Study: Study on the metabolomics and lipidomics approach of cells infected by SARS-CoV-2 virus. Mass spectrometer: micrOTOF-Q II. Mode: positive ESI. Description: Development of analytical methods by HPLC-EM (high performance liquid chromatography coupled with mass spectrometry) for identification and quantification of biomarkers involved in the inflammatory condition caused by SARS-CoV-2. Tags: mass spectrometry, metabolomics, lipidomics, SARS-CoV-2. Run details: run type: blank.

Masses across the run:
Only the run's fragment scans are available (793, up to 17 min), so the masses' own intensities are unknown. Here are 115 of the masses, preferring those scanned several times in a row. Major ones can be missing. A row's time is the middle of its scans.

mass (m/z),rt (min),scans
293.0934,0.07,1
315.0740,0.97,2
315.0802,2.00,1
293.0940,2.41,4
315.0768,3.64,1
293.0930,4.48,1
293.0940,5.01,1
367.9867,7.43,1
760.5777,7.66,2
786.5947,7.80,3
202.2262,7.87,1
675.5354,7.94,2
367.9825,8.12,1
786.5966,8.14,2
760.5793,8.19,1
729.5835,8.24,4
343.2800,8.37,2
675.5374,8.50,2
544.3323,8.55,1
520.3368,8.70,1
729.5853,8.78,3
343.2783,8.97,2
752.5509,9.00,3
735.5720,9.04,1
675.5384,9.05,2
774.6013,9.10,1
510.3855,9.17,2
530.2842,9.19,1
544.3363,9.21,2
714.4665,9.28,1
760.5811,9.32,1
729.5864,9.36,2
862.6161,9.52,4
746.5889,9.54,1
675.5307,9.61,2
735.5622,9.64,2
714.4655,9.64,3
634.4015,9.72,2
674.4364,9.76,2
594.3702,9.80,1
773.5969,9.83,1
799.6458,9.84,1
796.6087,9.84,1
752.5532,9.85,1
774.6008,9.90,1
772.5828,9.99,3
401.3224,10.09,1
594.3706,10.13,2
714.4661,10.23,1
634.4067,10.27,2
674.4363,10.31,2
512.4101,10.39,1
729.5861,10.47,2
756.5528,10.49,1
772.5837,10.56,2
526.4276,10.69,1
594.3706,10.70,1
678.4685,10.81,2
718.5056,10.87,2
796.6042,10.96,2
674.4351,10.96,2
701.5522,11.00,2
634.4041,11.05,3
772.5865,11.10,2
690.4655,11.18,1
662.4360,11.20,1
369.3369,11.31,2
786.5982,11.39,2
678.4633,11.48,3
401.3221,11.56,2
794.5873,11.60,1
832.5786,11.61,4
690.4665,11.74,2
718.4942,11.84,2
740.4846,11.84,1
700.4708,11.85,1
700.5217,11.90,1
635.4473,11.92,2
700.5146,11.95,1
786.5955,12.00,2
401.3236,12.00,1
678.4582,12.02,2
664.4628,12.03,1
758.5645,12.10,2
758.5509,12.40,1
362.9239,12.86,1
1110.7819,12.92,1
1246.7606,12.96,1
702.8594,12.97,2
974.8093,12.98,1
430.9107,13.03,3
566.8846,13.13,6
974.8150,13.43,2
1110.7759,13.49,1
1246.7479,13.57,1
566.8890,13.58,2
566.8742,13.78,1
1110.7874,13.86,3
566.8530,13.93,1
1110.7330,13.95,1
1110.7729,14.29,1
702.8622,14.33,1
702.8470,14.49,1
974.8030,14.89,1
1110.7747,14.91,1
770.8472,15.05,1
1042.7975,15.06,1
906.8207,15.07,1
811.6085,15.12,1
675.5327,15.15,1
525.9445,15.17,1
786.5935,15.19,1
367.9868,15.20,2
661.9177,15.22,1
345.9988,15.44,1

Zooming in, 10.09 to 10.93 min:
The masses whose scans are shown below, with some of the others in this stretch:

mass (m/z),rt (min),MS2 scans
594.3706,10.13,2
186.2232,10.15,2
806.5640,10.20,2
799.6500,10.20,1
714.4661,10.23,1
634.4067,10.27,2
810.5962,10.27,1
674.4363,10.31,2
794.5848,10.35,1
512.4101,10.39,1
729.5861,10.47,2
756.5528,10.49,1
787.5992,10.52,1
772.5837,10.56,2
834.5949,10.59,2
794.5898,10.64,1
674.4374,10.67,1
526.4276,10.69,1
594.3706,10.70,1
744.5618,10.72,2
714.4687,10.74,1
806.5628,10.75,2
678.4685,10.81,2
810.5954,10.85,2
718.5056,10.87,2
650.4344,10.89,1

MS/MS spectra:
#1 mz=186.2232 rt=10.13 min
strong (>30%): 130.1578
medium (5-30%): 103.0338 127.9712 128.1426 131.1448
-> No annotation.

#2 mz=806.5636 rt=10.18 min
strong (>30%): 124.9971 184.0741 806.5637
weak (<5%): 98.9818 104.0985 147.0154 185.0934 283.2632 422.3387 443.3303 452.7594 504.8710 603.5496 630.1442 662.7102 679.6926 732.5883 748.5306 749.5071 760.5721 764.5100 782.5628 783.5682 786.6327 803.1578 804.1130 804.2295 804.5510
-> Likely formula C46H80NO8P ([M+H]+, ion C46H81NO8P+). Class: Glycerophospholipids.
Peak formulas, by exact mass: 806.5637: C46H81NO8P+ (precursor); 749.5071: C43H74O8P+ (C3H7N lost)

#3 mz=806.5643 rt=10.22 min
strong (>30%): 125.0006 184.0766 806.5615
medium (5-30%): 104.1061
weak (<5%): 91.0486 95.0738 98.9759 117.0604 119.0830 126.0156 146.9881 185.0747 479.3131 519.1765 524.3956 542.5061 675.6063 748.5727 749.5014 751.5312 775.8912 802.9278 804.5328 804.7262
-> The ion is C46H81NO8P+.

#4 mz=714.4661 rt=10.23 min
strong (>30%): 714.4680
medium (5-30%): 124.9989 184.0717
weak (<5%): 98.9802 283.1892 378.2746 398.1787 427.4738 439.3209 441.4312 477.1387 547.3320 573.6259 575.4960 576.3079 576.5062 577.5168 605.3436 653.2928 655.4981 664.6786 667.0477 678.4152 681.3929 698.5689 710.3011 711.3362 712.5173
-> Ion formula probably C38H69NO9P+. Class: Glycerophospholipids.
Peak formulas, by exact mass: 714.4680: C38H69NO9P+ (precursor); 577.5168: C37H69O4+; 441.4312: C31H55N+•; 439.3209: C25H46NO3P+•; 283.1892: C16H27O4+; 184.0717: C5H15NO4P+

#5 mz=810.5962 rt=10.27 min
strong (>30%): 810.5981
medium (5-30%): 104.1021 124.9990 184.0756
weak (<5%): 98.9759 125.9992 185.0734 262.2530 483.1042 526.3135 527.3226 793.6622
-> Ion formula probably C46H85NO8P+. Class: Glycerophospholipids. A better scan would help confirm this.
Peak formulas, by exact mass: 810.5981: C46H85NO8P+ (precursor); 184.0756: C12H10NO+

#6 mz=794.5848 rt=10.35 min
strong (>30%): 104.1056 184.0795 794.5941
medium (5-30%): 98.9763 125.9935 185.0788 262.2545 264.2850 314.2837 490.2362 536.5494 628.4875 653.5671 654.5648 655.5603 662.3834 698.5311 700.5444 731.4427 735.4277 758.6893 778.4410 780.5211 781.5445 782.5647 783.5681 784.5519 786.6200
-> Neutral losses: C2H8NO4P to 653.5671. Fragments with one fitting formula: 104.1056 C5H14NO+.

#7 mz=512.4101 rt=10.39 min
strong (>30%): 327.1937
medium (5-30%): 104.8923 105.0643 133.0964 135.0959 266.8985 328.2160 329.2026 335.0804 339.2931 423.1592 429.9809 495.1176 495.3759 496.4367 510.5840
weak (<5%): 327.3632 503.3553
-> Fragments with one fitting formula: 133.0964 C5H13N2O2+, 105.0643 C3H9N2O2+.

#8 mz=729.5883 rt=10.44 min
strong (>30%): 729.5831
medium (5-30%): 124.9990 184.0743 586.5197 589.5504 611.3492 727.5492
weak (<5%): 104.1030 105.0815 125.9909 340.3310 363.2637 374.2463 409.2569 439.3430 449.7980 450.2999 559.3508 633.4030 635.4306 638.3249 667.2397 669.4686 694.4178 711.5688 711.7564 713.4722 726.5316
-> Ion formula probably C41H82N2O6P+. A better scan would help confirm this.

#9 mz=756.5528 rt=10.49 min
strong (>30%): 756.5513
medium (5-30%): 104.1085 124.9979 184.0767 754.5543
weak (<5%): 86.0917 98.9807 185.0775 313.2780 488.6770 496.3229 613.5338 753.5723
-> Ion formula probably C42H79NO8P+. A better scan would help confirm this.

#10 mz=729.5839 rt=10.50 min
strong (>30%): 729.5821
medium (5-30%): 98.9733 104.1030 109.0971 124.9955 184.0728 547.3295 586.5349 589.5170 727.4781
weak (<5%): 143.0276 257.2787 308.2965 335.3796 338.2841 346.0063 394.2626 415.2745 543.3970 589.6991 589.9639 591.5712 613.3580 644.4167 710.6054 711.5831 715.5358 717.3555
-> Level 3: SM 36:2;O2 | C41H81N2O6P | [M+H]+. Only the total of carbons and double bonds is known.
Peak formulas, by exact mass: 729.5821: C41H82N2O6P+ (precursor); 338.2841: C24H36N+; 184.0728: C5H15NO4P+

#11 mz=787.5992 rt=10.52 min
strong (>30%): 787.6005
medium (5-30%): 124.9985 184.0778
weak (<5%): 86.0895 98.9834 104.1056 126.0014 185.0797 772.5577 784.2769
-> The ion is C44H85NO8P+. What was isolated is the M+1 isotope of that ion.

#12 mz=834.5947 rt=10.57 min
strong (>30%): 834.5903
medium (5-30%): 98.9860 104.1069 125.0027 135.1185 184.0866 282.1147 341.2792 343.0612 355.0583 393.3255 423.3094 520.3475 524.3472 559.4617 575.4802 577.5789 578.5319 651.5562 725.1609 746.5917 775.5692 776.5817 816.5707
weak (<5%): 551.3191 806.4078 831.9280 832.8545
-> Probably PC 40:6, C48H84NO8P, as [M+H]+. A better scan would help confirm this.
Peak formulas, by exact mass: 834.5903: C48H85NO8P+ (precursor); 575.4802: C40H63O2+; 524.3472: C29H51NO5P+; 423.3094: C25H43O5+; 104.1069: C5H14NO+

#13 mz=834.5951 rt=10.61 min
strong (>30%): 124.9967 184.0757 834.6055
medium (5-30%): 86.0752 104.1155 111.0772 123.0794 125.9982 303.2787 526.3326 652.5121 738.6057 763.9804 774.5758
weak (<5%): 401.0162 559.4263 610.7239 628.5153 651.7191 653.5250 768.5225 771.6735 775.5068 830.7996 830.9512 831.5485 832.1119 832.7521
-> Likely formula C48H84NO8P ([M+H]+, ion C48H85NO8P+).

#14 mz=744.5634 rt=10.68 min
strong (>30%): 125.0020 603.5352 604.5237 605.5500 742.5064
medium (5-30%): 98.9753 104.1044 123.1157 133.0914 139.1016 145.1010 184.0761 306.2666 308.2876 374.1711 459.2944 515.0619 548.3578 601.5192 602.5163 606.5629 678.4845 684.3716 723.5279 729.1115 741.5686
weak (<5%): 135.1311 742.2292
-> Fragments with one fitting formula: 145.1010 C11H13+, 123.1157 C9H15+.

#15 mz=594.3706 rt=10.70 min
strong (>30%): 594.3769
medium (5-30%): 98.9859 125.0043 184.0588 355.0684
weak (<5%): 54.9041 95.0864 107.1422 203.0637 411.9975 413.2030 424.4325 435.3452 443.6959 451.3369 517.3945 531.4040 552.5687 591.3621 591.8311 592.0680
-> Ion formula probably C29H57NO9P+.

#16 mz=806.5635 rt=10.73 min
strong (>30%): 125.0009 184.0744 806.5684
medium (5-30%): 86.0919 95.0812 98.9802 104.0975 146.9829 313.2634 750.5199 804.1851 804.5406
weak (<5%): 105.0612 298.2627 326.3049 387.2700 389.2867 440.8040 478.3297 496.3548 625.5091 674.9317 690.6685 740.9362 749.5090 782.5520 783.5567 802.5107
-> Likely formula C46H80NO8P ([M+H]+, ion C46H81NO8P+). Class: Glycerophospholipids.
Peak formulas, by exact mass: 806.5684: C46H81NO8P+ (precursor); 749.5090: C43H74O8P+ (C3H7N lost); 496.3548: C28H51NO4P+; 326.3049: C20H40NO2+; 146.9829: C4H4O4P+

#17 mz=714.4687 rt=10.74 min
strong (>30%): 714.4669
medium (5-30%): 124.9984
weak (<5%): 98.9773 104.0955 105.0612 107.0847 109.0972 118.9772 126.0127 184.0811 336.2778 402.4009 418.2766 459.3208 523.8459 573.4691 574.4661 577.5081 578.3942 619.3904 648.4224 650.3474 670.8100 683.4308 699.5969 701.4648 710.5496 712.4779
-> Ion formula probably C38H69NO9P+. A better scan would help confirm this.

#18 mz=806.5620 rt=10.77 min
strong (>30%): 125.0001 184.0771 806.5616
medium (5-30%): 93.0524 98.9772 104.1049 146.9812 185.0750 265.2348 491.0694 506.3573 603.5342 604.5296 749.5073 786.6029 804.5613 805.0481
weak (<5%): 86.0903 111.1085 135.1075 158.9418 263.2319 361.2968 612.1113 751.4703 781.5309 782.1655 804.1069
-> The ion is C46H81NO8P+. A better scan would help confirm this.

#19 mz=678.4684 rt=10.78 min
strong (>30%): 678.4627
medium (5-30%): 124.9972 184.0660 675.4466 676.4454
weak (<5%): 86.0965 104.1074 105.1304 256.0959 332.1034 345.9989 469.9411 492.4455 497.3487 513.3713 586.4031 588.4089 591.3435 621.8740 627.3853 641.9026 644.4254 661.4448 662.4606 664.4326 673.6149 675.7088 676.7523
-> Neutral losses: NH3 to 661.4448. Fragments with one fitting formula: 104.1074 C5H14NO+, 86.0965 C5H12N+.

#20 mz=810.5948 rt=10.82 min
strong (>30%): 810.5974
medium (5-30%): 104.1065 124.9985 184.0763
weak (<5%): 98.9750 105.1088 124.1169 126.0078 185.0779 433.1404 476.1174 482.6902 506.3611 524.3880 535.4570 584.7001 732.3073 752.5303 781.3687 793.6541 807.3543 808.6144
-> Likely formula C46H84NO8P ([M+H]+, ion C46H85NO8P+). Class: Glycerophospholipids. A better scan would help confirm this.
Peak formulas, by exact mass: 810.5974: C46H85NO8P+ (precursor); 104.1065: C5H14NO+

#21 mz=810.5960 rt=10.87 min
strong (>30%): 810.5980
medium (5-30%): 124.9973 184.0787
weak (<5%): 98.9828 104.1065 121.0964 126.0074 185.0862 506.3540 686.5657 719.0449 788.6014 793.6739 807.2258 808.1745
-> The ion is C46H85NO8P+. A better scan would help confirm this.

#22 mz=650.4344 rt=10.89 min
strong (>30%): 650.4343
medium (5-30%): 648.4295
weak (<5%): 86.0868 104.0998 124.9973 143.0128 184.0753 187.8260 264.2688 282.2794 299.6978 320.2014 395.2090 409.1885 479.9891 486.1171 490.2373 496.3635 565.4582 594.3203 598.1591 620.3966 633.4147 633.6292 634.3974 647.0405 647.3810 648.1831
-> Ion formula probably C33H65NO9P+. A better scan would help confirm this.

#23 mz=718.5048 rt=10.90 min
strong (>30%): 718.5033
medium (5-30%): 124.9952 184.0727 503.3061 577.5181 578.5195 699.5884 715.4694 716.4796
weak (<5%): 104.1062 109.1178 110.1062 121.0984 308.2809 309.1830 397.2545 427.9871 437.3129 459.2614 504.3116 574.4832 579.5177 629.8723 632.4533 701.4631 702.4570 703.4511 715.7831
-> Fragments with one fitting formula: 104.1062 C5H14NO+.

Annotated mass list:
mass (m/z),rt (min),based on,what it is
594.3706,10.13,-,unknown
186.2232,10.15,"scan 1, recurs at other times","unknown (perhaps background, or a peak's tail)"
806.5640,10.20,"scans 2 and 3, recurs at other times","probably C46H80NO8P [M+H]+ (perhaps background, or a peak's tail)"
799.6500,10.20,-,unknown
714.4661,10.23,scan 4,tentatively C38H69NO9P+
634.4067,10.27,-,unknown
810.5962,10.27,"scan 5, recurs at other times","tentatively C46H85NO8P+ (perhaps background, or a peak's tail)"
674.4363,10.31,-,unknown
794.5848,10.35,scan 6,unknown
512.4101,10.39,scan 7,unknown
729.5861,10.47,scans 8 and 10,"SM 36:2;O2, C41H81N2O6P [M+H]+"
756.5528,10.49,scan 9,tentatively C42H79NO8P+
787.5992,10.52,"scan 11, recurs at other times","perhaps an isotope peak of C44H85NO8P+ (perhaps background, or a peak's tail)"
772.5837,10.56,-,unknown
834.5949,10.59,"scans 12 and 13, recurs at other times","likely PC 40:6, C48H84NO8P [M+H]+ (perhaps background, or a peak's tail)"
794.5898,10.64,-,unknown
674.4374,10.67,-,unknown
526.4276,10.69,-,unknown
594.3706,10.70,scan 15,tentatively C29H57NO9P+
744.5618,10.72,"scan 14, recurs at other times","unknown (perhaps background, or a peak's tail)"
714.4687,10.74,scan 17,tentatively C38H69NO9P+
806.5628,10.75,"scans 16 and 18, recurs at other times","probably C46H80NO8P [M+H]+ (perhaps background, or a peak's tail)"
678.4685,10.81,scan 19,unknown
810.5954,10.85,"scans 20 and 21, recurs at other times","probably C46H84NO8P [M+H]+ (perhaps background, or a peak's tail)"
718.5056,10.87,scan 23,unknown
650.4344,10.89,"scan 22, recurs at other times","tentatively C33H65NO9P+ (perhaps background, or a peak's tail)"